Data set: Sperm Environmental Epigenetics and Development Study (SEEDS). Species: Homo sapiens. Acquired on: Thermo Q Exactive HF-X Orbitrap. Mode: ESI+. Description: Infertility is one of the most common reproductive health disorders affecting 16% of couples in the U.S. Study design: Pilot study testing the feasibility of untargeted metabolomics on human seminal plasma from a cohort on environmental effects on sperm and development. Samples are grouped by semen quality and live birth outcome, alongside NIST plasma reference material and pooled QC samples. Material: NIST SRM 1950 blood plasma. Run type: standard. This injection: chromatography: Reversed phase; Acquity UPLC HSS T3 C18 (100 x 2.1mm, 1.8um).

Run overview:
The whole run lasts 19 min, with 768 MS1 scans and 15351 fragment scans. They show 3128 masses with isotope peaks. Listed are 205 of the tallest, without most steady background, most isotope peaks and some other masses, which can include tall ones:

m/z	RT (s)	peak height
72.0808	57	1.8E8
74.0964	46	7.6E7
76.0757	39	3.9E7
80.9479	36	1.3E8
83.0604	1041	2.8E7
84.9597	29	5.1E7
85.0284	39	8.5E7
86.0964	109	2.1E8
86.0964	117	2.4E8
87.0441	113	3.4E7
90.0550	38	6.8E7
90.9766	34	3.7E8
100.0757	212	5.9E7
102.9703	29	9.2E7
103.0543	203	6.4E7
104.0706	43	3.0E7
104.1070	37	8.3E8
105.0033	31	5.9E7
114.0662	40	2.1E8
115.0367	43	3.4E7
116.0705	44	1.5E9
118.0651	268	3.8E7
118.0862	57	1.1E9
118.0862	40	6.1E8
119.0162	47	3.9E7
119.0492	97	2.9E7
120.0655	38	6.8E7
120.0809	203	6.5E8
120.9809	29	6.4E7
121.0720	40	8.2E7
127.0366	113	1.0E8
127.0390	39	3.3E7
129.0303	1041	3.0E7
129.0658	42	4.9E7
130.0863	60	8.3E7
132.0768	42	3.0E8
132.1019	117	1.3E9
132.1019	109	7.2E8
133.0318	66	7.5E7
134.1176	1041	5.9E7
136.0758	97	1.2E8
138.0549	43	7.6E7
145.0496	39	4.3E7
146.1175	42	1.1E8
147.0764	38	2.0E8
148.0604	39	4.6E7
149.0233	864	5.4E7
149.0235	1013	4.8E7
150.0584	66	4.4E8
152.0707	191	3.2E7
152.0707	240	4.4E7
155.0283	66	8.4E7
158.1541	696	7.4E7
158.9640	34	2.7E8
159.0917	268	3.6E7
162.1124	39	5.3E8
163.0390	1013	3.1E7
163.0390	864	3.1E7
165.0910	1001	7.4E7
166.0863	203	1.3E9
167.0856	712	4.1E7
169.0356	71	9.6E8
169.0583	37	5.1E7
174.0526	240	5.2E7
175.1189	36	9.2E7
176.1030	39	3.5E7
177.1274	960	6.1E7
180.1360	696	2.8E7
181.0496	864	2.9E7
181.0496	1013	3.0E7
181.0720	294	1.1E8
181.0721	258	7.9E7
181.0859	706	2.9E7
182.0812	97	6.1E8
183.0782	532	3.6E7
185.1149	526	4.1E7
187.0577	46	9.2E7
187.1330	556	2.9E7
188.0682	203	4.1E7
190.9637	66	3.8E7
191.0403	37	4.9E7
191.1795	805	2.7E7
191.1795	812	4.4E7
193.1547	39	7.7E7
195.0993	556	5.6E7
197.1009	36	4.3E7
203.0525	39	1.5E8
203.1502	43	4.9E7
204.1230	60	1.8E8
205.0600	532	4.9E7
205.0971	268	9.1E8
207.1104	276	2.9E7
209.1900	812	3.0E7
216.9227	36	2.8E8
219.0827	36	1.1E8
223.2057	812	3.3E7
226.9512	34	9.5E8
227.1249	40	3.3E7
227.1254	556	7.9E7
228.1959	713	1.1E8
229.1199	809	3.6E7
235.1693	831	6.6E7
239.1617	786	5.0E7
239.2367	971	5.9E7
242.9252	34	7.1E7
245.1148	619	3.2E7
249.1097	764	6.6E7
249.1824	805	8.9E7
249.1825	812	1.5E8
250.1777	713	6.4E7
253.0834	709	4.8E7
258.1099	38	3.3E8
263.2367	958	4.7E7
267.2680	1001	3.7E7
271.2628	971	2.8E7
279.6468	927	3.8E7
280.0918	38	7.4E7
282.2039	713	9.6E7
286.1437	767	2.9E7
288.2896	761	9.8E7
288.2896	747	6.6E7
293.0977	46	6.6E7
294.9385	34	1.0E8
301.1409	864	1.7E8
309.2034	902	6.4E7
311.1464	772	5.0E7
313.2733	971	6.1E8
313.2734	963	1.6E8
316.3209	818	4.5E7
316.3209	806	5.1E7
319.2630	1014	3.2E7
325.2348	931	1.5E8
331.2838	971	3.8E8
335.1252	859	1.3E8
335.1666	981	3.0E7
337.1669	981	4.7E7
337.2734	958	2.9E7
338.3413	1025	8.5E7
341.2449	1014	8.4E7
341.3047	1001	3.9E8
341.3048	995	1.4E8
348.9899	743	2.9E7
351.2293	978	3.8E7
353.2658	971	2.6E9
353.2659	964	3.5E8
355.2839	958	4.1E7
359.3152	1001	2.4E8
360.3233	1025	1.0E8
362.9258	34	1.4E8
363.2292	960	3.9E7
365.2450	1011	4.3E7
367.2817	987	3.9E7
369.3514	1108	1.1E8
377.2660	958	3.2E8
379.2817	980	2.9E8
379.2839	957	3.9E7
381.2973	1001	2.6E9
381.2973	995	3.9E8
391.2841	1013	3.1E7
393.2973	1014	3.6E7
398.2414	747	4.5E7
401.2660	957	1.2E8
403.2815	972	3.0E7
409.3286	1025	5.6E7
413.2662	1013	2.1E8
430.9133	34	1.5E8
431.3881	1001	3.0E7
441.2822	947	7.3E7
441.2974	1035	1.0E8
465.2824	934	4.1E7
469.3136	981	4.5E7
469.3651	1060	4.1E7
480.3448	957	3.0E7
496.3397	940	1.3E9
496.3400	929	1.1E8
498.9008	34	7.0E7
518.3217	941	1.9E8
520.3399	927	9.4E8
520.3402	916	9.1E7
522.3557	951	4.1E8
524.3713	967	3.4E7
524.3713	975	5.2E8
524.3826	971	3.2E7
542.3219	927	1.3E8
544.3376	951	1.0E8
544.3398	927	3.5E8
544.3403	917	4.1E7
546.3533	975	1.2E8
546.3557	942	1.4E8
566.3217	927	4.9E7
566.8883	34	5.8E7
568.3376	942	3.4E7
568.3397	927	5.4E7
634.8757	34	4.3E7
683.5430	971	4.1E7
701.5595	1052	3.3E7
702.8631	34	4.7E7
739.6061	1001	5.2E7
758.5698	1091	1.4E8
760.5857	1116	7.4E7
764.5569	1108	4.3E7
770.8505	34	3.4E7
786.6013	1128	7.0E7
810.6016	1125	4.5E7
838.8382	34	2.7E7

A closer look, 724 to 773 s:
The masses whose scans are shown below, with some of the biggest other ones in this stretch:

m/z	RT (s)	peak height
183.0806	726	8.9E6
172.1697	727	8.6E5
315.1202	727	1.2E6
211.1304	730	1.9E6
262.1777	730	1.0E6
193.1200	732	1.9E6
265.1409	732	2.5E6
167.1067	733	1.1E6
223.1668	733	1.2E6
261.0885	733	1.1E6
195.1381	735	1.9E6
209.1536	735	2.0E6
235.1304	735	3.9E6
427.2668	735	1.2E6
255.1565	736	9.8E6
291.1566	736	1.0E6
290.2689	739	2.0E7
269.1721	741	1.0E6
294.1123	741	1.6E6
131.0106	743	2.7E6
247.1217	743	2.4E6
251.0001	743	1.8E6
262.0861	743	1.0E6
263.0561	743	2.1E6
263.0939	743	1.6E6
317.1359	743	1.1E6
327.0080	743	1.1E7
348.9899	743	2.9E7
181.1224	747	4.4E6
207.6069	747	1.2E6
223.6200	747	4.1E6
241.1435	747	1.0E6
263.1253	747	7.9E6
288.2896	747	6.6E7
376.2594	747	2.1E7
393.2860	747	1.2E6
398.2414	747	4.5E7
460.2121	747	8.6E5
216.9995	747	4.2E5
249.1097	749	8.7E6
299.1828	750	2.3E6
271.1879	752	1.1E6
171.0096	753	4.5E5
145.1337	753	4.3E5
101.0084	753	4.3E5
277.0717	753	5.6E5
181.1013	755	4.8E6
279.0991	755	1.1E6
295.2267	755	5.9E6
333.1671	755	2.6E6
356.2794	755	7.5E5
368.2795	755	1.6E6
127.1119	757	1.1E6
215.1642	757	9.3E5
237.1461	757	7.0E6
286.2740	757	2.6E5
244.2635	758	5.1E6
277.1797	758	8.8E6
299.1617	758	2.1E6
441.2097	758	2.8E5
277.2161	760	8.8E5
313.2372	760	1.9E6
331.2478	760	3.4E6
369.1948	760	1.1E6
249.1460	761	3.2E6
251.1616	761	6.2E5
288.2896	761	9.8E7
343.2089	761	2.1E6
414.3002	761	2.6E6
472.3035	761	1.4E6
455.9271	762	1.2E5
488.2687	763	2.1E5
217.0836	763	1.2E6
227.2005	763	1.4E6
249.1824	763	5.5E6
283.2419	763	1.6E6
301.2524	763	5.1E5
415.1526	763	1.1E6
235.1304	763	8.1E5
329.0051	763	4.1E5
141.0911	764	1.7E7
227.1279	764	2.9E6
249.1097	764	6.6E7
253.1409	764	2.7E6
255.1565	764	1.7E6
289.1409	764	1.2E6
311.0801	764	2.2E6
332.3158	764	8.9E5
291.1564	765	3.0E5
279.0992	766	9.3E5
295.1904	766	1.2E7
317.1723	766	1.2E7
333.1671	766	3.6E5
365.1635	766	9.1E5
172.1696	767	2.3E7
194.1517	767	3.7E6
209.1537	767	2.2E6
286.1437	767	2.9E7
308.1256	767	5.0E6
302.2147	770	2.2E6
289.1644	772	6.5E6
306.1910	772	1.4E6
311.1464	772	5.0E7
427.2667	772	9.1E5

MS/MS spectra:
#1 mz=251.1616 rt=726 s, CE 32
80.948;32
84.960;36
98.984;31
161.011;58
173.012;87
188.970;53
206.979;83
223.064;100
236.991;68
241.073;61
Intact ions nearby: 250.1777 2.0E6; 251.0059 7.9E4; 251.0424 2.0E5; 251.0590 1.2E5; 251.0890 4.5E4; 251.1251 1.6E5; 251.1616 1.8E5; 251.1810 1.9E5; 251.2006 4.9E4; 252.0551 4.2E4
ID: Tentative composition C13H24NaO3+. Another ion of the same compound would help confirm this. Much of the strong signal is not assigned to this ion. The spectrum may be mixed.

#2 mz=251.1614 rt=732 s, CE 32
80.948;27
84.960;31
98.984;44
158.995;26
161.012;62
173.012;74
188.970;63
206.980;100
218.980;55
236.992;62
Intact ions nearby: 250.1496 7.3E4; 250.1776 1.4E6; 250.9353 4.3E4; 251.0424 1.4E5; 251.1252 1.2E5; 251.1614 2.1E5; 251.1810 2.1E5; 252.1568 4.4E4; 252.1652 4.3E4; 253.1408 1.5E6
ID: Tentative composition C13H24NaO3+. Another ion of the same compound would help confirm this. Much of the strong signal is not assigned to this ion. The spectrum may be mixed.

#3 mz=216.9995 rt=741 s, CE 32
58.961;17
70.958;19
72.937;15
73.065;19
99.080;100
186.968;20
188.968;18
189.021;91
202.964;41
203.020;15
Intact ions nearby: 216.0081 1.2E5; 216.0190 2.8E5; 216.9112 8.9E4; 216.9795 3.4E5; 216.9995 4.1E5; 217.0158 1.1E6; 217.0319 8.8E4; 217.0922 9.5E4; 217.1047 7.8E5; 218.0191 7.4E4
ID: Likely inorganic or metal-containing ion. Estimated probability 0.80. The spectrum may be mixed.

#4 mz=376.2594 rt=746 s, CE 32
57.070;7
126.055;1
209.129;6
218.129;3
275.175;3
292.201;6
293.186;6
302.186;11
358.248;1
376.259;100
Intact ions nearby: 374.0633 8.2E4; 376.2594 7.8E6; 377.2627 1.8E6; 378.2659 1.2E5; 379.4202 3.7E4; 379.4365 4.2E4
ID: Ion formula C21H34N3O3+; adduct and structure open. Estimated probability 0.97.
Peaks: m/z 57.070 C4H9+; m/z 126.055 C6H8NO2+; m/z 209.129 C11H17N2O2+; m/z 218.129 C12H16N3O+; m/z 275.175 C16H23N2O2+; m/z 292.201 C16H26N3O2+ (loss of C5H8O); m/z 293.186 C16H25N2O3+ (loss of C5H9N); m/z 302.186 C17H24N3O2+ (loss of C4H10O); m/z 358.248 C21H32N3O2+ (loss of H2O); m/z 376.259 C21H34N3O3+ (precursor)

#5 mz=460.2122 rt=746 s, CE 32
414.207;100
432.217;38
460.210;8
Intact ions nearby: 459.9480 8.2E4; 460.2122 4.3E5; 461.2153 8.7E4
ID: Precursor loses CO to 432.217, CH2O2 to 414.207. Formula candidates: C28H30NO5+, score 0.89. Top candidate: [M+H]+ of C28H29NO5. Under C28H30NO5+: fragment formulas: 432.217 C27H30NO4+, 414.207 C27H28NO3+. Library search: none.

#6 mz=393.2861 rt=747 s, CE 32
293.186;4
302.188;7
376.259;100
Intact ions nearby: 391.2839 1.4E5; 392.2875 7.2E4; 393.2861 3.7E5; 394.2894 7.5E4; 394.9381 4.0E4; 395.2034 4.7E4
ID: Comes out with scan 4, and together they fit one molecule, C21H33N3O3, as [M+H]+ there and [M+NH4]+ here. Tentatively CC(C)(C)C(=O)Nc1cc(NC(=O)C(C)(C)C)cc(NC(=O)C(C)(C)C)c1 (C21H33N3O3, [M+NH4]+). Estimated probability 0.65.
Peaks: m/z 293.186 C16H25N2O3+; m/z 376.259 C21H34N3O3+ (loss of NH3)
Possible structures for C21H33N3O3 [M+NH4]+ (probability): CC(C)(C)C(=O)Nc1cc(NC(=O)C(C)(C)C)cc(NC(=O)C(C)(C)C)c1, p=0.65; N-[3,5-bis(2-methylbutanoylamino)phenyl]-2-methylbutanamide, CCC(C)C(=O)Nc1cc(NC(=O)C(C)CC)cc(NC(=O)C(C)CC)c1, p=0.05; other, p=0.30

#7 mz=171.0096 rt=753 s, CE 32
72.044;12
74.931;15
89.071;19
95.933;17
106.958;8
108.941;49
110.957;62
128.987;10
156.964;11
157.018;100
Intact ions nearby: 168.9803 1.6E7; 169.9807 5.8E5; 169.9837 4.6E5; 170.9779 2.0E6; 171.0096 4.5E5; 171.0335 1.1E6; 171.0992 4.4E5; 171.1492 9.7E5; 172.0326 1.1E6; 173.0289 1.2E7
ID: Likely inorganic or metal-containing ion. Estimated probability 0.80. The spectrum may be mixed.

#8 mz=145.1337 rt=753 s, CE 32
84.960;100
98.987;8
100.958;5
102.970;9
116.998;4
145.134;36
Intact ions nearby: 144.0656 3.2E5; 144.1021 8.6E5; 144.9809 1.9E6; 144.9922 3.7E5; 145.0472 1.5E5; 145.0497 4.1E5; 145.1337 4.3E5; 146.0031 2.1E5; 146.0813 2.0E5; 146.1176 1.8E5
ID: Tentative composition C7H17N2O+. Much of the strong signal is not assigned to this ion. The spectrum may be mixed.

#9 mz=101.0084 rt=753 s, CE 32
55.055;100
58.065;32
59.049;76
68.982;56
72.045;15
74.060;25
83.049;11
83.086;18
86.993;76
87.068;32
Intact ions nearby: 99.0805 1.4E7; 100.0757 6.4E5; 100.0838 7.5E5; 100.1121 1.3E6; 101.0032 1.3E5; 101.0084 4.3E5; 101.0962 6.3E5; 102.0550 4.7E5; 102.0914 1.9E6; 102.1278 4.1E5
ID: Precursor loses CH4O to 68.982. No formula scored well. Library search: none. The spectrum may be mixed.

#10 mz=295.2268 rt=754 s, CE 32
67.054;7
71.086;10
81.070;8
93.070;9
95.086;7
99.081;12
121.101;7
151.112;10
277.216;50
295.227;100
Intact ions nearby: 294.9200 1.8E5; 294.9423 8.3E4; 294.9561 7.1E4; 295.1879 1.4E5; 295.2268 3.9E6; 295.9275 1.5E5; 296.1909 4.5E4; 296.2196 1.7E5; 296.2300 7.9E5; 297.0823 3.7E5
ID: Ion formula C18H31O3+; adduct and structure open. Estimated probability 1.00.
Peaks: m/z 67.054 C5H7+; m/z 71.086 C5H11+; m/z 81.070 C6H9+; m/z 93.070 C7H9+; m/z 95.086 C7H11+; m/z 99.081 C6H11O+; m/z 121.101 C9H13+; m/z 151.112 C10H15O+; m/z 277.216 C18H29O2+ (loss of H2O); m/z 295.227 C18H31O3+ (precursor)

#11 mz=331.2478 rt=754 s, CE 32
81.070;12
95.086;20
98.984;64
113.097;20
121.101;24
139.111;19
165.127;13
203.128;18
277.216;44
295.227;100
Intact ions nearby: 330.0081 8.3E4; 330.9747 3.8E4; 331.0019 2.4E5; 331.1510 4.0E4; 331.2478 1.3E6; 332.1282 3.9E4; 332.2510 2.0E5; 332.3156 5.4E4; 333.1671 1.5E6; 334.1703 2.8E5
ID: Ion C18H35O5+, likely [M+H]+ of C18H34O5; structure open. Estimated probability 0.94.
Peaks: m/z 81.070 C6H9+; m/z 95.086 C7H11+; m/z 113.097 C7H13O+; m/z 121.101 C9H13+; m/z 139.111 C9H15O+; m/z 165.127 C11H17O+; m/z 203.128 C10H19O4+; m/z 277.216 C18H29O2+ (loss of 3 H2O); m/z 295.227 C18H31O3+ (loss of 2 H2O)

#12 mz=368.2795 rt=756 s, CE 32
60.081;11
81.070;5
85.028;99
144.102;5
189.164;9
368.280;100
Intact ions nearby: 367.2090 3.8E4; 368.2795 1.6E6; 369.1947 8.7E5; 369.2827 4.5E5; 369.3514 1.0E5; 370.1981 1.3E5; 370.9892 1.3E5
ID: Ion formula C21H38NO4+; adduct and structure open. Estimated probability 1.00.
Peaks: m/z 60.081 C3H10N+; m/z 81.070 C6H9+; m/z 85.028 C4H5O2+; m/z 144.102 C7H14NO2+; m/z 189.164 C14H21+; m/z 368.280 C21H38NO4+ (precursor)

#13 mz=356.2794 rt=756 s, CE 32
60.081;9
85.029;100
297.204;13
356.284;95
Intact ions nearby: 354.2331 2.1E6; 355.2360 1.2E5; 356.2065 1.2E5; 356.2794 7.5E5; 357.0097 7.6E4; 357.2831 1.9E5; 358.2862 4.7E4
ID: acylcarnitine; CAR 13:1; C20H37NO4; [M+H]+.
Peaks: m/z 60.081 C3H10N+; m/z 85.029 C4H5O2+; m/z 356.284 C20H38NO4+ (precursor)

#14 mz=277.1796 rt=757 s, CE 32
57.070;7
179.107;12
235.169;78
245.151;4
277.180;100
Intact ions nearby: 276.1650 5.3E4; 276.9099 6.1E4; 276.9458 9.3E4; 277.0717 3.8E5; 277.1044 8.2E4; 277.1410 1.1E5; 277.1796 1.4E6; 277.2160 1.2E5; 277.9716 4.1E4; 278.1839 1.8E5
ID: Ion formula C17H25O3+; adduct and structure open. Estimated probability 0.99.
Peaks: m/z 57.070 C4H9+; m/z 179.107 C11H15O2+ (loss of C6H10O); m/z 235.169 C15H23O2+ (loss of C2H2O); m/z 277.180 C17H25O3+ (precursor)

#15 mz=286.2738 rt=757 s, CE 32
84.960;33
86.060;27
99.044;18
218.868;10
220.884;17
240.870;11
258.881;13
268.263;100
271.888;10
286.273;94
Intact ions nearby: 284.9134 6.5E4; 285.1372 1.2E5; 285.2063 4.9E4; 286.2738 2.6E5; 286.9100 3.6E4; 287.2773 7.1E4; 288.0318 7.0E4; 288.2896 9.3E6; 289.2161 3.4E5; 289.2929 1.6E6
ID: Ion C17H36NO2+, likely [M+H]+ of C17H35NO2; structure open. Estimated probability 0.92.
Peaks: m/z 86.060 C4H8NO+; m/z 99.044 C5H7O2+; m/z 268.263 C17H34NO+ (loss of H2O); m/z 286.273 C17H36NO2+ (precursor)

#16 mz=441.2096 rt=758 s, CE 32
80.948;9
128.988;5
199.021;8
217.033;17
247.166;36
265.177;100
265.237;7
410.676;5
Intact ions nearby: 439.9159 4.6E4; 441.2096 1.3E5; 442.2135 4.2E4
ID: Ion C20H34NaO9+, likely [M+Na]+ of C20H34O9; structure open. Estimated probability 0.95.
Peaks: m/z 199.021 C6H8NaO6+; m/z 247.166 C14H24NaO2+; m/z 265.177 C14H26NaO3+

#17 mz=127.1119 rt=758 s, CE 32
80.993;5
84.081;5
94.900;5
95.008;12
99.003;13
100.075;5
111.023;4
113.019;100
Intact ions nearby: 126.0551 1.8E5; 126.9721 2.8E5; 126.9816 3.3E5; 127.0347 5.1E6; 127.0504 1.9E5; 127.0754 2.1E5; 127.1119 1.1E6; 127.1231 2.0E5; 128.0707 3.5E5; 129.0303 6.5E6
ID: Tentative composition C8H15O+. Much of the strong signal is not assigned to this ion. The spectrum may be mixed.

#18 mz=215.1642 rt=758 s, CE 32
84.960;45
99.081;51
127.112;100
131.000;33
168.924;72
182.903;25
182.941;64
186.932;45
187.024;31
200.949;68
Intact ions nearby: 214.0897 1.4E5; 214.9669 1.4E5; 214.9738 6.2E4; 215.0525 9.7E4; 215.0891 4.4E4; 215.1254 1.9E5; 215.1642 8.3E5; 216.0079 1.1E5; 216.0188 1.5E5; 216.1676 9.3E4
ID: Tentative composition C12H23O3+.

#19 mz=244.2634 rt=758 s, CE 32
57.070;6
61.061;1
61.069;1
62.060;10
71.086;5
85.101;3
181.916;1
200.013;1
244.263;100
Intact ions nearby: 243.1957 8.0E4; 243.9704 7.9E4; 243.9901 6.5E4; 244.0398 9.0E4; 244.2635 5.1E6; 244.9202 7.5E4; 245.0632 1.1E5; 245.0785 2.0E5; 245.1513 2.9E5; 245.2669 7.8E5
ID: Ion formula C15H34NO+; adduct and structure open. Estimated probability 1.00.
Peaks: m/z 57.070 C4H9+; m/z 62.060 C2H8NO+; m/z 71.086 C5H11+; m/z 85.101 C6H13+; m/z 244.263 C15H34NO+ (precursor)

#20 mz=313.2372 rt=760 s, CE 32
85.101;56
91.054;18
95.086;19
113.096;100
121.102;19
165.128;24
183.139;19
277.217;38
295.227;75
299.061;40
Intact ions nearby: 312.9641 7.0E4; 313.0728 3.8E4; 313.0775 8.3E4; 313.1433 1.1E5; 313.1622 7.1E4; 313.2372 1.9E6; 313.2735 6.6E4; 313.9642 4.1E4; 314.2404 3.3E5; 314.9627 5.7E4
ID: Comes out with scan 11, and together they fit one molecule, C18H34O5, as [M+H]+ there and [M+H-H2O]+ here. The ion is then C18H33O4+.
Peaks: m/z 85.101 C6H13+; m/z 91.054 C7H7+; m/z 95.086 C7H11+; m/z 113.096 C7H13O+; m/z 121.102 C9H13+; m/z 165.128 C11H17O+; m/z 183.139 C11H19O2+; m/z 277.217 C18H29O2+ (loss of 2 H2O); m/z 295.227 C18H31O3+ (loss of H2O)

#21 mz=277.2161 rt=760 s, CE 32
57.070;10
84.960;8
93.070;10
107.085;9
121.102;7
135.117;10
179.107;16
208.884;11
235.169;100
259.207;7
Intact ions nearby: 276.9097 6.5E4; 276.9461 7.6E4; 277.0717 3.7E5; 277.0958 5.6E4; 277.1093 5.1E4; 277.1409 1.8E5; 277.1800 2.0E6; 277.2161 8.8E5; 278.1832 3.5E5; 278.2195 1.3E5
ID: Ion formula C18H29O2+; adduct and structure open. Estimated probability 1.00.
Peaks: m/z 57.070 C4H9+; m/z 93.070 C7H9+; m/z 107.085 C8H11+; m/z 121.102 C9H13+; m/z 135.117 C10H15+; m/z 179.107 C11H15O2+ (loss of C7H14); m/z 235.169 C15H23O2+ (loss of C3H6)

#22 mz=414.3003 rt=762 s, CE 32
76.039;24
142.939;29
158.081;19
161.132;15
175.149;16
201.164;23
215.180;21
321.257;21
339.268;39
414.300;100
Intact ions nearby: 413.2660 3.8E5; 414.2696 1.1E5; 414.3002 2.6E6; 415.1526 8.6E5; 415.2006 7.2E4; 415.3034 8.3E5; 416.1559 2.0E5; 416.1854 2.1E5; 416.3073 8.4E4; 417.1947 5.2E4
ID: Ion formula C26H40NO3+; adduct and structure open. Estimated probability 1.00.
Peaks: m/z 76.039 C2H6NO2+; m/z 158.081 C7H12NO3+; m/z 161.132 C12H17+; m/z 175.149 C13H19+; m/z 201.164 C15H21+; m/z 215.180 C16H23+; m/z 321.257 C24H33+ (loss of C2H7NO3); m/z 339.268 C24H35O+ (loss of C2H5NO2); m/z 414.300 C26H40NO3+ (precursor)

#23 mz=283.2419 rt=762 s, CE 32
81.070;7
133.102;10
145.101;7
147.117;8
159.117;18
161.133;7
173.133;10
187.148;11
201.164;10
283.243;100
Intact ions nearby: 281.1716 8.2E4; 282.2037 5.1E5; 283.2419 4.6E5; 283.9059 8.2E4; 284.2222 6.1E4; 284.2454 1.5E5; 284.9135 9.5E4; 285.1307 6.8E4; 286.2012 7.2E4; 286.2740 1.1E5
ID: Ion formula C21H31+; adduct and structure open. Estimated probability 0.95.
Peaks: m/z 81.070 C6H9+; m/z 133.102 C10H13+; m/z 145.101 C11H13+; m/z 147.117 C11H15+; m/z 159.117 C12H15+; m/z 161.133 C12H17+; m/z 173.133 C13H17+; m/z 187.148 C14H19+ (loss of C7H12); m/z 201.164 C15H21+ (loss of C6H10); m/z 283.243 C21H31+ (precursor)
Possible structures for C21H34O2 [M+H-2H2O]+ (probability): C=CC1CCC2C3C(O)CC4CC(O)CCC4(C)C3CCC12C, p=0.16; C=CC1CCC2C3CCC4CC(O)CCC4(C)C3CC(O)C12C, p=0.09; other, p=0.75

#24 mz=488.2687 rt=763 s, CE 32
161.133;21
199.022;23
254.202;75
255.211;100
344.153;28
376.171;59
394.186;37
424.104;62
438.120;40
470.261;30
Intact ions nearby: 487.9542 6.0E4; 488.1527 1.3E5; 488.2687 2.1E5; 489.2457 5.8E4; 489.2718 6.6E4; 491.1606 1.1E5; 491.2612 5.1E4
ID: By mass alone: 161.133 C12H17+. No formula scored well. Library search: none.

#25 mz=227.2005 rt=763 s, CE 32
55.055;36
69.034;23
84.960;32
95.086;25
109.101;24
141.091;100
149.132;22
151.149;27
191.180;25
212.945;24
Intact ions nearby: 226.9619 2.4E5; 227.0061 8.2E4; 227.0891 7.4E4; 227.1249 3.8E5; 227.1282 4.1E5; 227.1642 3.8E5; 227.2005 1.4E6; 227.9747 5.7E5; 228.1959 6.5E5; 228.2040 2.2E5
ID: Ion C14H27O2+, likely [M+H]+ of C14H26O2; structure open. Estimated probability 0.96.
Peaks: m/z 55.055 C4H7+; m/z 69.034 C4H5O+; m/z 95.086 C7H11+; m/z 109.101 C8H13+; m/z 141.091 C8H13O2+ (loss of C6H14); m/z 149.132 C11H17+; m/z 151.149 C11H19+ (loss of C3H8O2); m/z 191.180 C14H23+ (loss of 2 H2O)

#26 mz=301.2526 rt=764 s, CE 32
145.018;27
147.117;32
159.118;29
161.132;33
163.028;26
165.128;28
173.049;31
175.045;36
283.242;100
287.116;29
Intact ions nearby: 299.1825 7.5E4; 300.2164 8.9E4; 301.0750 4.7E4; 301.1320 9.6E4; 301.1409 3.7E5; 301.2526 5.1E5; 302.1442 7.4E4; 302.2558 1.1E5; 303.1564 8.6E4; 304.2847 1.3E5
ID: Ion formula C21H33O+; adduct and structure open. Estimated probability 1.00.
Peaks: m/z 147.117 C11H15+; m/z 159.118 C12H15+; m/z 161.132 C12H17+; m/z 165.128 C11H17O+; m/z 283.242 C21H31+ (loss of H2O)
Possible structures for C21H32O [M+H]+ (probability): CC12CCCCC1=CCC1C2CCC2(C)C(CC=O)CCC12, p=0.07; CC(O)C1CCC2C3=CC=C4CCCCC4(C)C3CCC21C, p=0.06; other, p=0.87

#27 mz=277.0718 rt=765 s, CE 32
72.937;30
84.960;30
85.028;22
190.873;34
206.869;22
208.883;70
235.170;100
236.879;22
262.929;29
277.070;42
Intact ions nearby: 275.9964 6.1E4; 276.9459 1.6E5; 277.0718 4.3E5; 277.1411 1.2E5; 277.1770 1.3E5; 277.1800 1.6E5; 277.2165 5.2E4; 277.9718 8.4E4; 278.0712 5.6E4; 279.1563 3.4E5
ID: Likely inorganic or metal-containing ion. Estimated probability 0.80. The spectrum may be mixed.

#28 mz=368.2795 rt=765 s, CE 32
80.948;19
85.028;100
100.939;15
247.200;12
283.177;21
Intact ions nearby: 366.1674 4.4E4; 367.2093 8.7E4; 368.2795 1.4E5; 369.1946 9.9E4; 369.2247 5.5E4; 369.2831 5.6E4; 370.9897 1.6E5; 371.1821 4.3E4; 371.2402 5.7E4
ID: Tentative composition C21H38NO4+. Estimated probability 0.88. Class: Fatty Acyls.
Peaks: m/z 85.028 C4H5O2+

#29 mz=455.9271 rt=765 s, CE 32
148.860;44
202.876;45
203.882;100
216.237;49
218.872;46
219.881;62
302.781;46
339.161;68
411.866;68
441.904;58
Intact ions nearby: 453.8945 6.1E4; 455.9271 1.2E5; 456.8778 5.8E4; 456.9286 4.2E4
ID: Likely inorganic or metal-containing ion. Estimated probability 0.65.

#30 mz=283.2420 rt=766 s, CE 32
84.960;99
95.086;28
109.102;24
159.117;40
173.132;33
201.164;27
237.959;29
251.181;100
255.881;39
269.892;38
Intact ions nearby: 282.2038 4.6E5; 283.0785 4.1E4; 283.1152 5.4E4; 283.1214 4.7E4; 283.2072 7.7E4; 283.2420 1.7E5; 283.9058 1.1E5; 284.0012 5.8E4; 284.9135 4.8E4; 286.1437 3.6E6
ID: By mass alone: 173.132 C13H17+, 159.117 C12H15+, 109.102 C8H13+, 95.086 C7H11+. No formula scored well. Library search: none. The spectrum may be mixed.

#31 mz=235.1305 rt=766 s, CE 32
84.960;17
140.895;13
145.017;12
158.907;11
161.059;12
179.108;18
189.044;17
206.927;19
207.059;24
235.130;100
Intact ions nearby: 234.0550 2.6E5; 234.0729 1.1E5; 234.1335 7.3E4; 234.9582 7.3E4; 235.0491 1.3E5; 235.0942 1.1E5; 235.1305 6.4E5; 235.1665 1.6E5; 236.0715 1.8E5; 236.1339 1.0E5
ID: Tentative composition C12H20NaO3+. Possibly formed in the source. The spectrum may be mixed.

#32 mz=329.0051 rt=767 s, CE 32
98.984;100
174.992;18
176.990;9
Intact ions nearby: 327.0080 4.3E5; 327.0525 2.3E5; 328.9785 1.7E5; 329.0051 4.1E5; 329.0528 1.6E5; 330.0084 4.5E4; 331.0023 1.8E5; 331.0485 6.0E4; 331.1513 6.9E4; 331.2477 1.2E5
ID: Likely inorganic or metal-containing ion. Estimated probability 0.80.

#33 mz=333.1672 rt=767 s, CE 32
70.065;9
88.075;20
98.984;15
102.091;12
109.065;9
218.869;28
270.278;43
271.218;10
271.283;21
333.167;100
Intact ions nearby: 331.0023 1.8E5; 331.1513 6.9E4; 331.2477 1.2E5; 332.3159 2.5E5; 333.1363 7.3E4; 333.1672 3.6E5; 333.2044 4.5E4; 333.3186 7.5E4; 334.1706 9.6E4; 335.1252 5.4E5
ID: By mass alone: 109.065 C7H9O+, 102.091 C5H12NO+, 88.075 C4H10NO+, 70.065 C4H8N+. Often a marker: 70.065 (proline immonium); isomers are possible. No formula scored well. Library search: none.

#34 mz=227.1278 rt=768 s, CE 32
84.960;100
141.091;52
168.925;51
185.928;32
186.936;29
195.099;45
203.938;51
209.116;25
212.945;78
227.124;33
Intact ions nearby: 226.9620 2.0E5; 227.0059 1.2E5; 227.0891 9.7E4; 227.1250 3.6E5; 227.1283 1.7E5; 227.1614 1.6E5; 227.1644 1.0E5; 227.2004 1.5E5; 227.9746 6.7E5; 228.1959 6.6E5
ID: Ion formula C12H19O4+; adduct and structure open. This scan alone may not settle the call. Much of the strong signal is not assigned to this ion. The spectrum may be mixed.

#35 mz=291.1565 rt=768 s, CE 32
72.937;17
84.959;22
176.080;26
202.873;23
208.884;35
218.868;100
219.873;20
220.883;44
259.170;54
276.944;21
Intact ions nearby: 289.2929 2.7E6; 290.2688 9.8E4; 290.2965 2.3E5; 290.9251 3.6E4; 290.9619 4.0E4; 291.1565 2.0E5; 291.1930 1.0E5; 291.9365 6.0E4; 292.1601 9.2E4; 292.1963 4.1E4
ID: Likely inorganic or metal-containing ion. Estimated probability 0.80.

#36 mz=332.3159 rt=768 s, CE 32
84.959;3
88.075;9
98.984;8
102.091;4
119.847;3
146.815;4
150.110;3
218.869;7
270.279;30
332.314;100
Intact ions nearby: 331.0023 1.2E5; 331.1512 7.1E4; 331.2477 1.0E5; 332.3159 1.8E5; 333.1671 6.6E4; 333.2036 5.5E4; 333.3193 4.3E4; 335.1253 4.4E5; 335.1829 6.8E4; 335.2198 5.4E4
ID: Tentative composition C19H42NO3+. Estimated probability 0.73.
Peaks: m/z 88.075 C4H10NO+; m/z 102.091 C5H12NO+; m/z 270.279 C17H36NO+ (loss of C2H6O2); m/z 332.314 C19H42NO3+ (precursor)

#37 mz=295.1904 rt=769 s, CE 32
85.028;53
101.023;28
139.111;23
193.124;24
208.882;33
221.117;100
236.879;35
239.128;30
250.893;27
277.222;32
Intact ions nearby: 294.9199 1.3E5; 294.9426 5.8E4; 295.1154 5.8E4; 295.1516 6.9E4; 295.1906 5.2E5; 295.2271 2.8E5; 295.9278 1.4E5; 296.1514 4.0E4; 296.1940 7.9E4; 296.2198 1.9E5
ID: Ion C17H27O4+, likely [M+H]+ of C17H26O4; structure open. The spectrum may be mixed.

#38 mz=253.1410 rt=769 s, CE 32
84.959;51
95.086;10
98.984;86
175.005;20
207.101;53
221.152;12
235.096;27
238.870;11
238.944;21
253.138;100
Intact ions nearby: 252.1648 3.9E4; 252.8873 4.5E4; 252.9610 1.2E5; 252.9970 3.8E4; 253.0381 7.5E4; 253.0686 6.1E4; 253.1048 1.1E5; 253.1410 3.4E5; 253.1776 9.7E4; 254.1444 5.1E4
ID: No formula scored well. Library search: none. The spectrum may be mixed.

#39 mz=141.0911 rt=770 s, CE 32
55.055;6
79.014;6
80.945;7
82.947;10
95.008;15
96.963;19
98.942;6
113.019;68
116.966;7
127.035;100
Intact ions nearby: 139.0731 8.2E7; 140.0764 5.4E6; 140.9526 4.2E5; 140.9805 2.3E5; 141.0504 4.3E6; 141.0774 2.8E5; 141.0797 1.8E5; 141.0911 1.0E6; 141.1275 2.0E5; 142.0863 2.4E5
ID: Ion formula C8H13O2+; adduct and structure open. This scan alone may not settle the call. Much of the strong signal is not assigned to this ion. The spectrum may be mixed.

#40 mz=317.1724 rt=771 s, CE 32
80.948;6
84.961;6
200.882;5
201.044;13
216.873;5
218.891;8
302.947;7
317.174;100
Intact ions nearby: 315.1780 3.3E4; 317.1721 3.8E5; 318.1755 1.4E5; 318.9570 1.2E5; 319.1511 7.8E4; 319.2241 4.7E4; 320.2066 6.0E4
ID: Elutes with scan 37, and the two masses fit one molecule, C17H26O4, as [M+H]+ there and [M+Na]+ here. That would make the ion C17H26NaO4+.

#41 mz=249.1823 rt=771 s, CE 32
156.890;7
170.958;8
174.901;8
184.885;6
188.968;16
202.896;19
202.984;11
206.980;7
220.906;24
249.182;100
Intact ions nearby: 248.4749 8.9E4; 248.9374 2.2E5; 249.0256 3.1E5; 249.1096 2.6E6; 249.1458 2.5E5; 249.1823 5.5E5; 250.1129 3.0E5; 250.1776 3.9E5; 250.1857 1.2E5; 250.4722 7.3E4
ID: Comes out with scan 25, and together they fit one molecule, C14H26O2, as [M+H]+ there and [M+Na]+ here. From this scan alone: Likely inorganic or metal-containing ion. Estimated probability 0.80. The spectrum may be mixed.

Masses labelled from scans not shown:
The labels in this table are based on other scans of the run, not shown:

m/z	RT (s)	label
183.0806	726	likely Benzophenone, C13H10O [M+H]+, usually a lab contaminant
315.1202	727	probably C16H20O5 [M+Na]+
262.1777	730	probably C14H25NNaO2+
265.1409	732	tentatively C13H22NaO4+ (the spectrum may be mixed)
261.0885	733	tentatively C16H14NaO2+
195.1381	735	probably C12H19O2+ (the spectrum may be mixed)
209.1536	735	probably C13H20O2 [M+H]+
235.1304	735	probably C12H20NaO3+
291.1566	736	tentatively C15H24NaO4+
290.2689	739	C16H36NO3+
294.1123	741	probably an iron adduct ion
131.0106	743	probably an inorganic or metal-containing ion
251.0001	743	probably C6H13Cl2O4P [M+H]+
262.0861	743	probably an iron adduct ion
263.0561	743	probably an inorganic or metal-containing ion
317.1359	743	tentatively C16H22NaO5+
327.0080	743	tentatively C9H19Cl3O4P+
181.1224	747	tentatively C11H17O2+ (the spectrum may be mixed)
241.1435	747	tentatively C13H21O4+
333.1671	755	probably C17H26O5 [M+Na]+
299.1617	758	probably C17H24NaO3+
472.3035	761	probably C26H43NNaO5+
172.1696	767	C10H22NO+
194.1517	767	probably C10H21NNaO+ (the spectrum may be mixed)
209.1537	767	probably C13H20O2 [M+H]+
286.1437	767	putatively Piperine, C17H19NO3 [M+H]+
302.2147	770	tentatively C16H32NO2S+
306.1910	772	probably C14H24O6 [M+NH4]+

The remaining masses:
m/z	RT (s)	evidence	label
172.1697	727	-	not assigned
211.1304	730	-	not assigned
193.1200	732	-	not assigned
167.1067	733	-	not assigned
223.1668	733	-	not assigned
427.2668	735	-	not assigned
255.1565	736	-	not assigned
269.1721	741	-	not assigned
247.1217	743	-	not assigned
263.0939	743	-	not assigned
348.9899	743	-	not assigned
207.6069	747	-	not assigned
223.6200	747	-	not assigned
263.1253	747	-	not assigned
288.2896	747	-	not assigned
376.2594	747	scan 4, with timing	probably [M+H]+ of the molecule that gives 393.2860 (C21H33N3O3), usually a lab contaminant
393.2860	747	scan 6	tentatively CC(C)(C)C(=O)Nc1cc(NC(=O)C(C)(C)C)cc(NC(=O)C(C)(C)C)c1, C21H33N3O3 [M+NH4]+, usually a lab contaminant
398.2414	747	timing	probably [M+Na]+ of the molecule that gives 393.2860 (C21H33N3O3), usually a lab contaminant
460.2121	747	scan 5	not assigned
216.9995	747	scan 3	probably an inorganic or metal-containing ion
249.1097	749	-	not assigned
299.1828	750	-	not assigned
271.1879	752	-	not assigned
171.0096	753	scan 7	probably an inorganic or metal-containing ion
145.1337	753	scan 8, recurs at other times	tentatively C7H17N2O+ (the spectrum may be mixed) (perhaps background, or a peak's tail)
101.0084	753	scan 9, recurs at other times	not assigned (perhaps background, or a peak's tail)
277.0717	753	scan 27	probably an inorganic or metal-containing ion
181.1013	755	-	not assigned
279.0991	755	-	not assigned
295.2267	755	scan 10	C18H31O3+
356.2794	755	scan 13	CAR 13:1, C20H37NO4 [M+H]+
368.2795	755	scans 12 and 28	C21H38NO4+
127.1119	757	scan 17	tentatively C8H15O+ (the spectrum may be mixed)
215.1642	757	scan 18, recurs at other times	tentatively C12H23O3+ (perhaps background, or a peak's tail)
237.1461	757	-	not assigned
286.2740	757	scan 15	probably C17H35NO2 [M+H]+
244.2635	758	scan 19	C15H34NO+
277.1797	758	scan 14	C17H25O3+
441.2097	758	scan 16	probably C20H34O9 [M+Na]+
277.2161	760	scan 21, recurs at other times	C18H29O2+ (perhaps background, or a peak's tail)
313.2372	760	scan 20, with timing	probably [M+H-H2O]+ of the molecule that gives 331.2478 (C18H34O5)
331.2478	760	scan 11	probably C18H34O5 [M+H]+
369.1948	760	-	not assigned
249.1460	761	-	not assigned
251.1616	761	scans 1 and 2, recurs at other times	tentatively C13H24NaO3+ (the spectrum may be mixed) (perhaps background, or a peak's tail)
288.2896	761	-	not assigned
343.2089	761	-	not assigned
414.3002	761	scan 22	C26H40NO3+
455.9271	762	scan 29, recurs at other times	probably an inorganic or metal-containing ion (perhaps background, or a peak's tail)
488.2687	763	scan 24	not assigned
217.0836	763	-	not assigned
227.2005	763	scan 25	probably C14H26O2 [M+H]+
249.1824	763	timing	probably [M+Na]+ of the molecule that gives 227.2005 (C14H26O2)
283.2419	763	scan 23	C21H31+
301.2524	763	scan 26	C21H33O+
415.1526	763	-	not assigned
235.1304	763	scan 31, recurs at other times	tentatively C12H20NaO3+ (the spectrum may be mixed) (perhaps background, or a peak's tail)
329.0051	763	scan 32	probably an inorganic or metal-containing ion
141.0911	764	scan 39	probably C8H13O2+ (the spectrum may be mixed)
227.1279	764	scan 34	probably C12H19O4+ (the spectrum may be mixed)
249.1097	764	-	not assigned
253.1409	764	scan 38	not assigned
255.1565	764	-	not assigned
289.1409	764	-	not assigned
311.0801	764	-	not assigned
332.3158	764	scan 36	tentatively C19H42NO3+
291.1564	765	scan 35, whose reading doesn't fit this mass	not assigned
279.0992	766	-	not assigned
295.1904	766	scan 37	probably C17H26O4 [M+H]+ (the spectrum may be mixed)
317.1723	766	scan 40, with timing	probably [M+Na]+ of the molecule that gives 295.1904 (C17H26O4)
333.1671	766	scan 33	not assigned
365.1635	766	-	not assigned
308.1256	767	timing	probably [M+Na]+ of the molecule that gives 286.1437 (putatively Piperine)
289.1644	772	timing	probably [M+H]+ of the molecule that gives 306.1910 (C14H24O6)
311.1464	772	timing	probably [M+Na]+ of the molecule that gives 306.1910 (C14H24O6)
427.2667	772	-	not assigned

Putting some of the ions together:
- At 747 s, 3 masses probably come from one molecule, tentatively CC(C)(C)C(=O)Nc1cc(NC(=O)C(C)(C)C)cc(NC(=O)C(C)(C)C)c1 (C21H33N3O3), usually a lab contaminant: 393.2860 [M+NH4]+, 376.2594 [M+H]+ and 398.2414 [M+Na]+.
- At 760 s, 2 masses probably come from one molecule, C18H34O5: 331.2478 [M+H]+ and 313.2372 [M+H-H2O]+.
- At 763 s, 2 masses probably come from one molecule, C14H26O2: 227.2005 [M+H]+ and 249.1824 [M+Na]+.
- At 766 s, 2 masses probably come from one molecule, C17H26O4: 295.1904 [M+H]+ and 317.1723 [M+Na]+.
- At 767 s, 2 masses probably come from one molecule, putatively Piperine (C17H19NO3): 286.1437 [M+H]+ and 308.1256 [M+Na]+.
- At 772 s, 3 masses probably come from one molecule, C14H24O6: 306.1910 [M+NH4]+, 289.1644 [M+H]+ and 311.1464 [M+Na]+.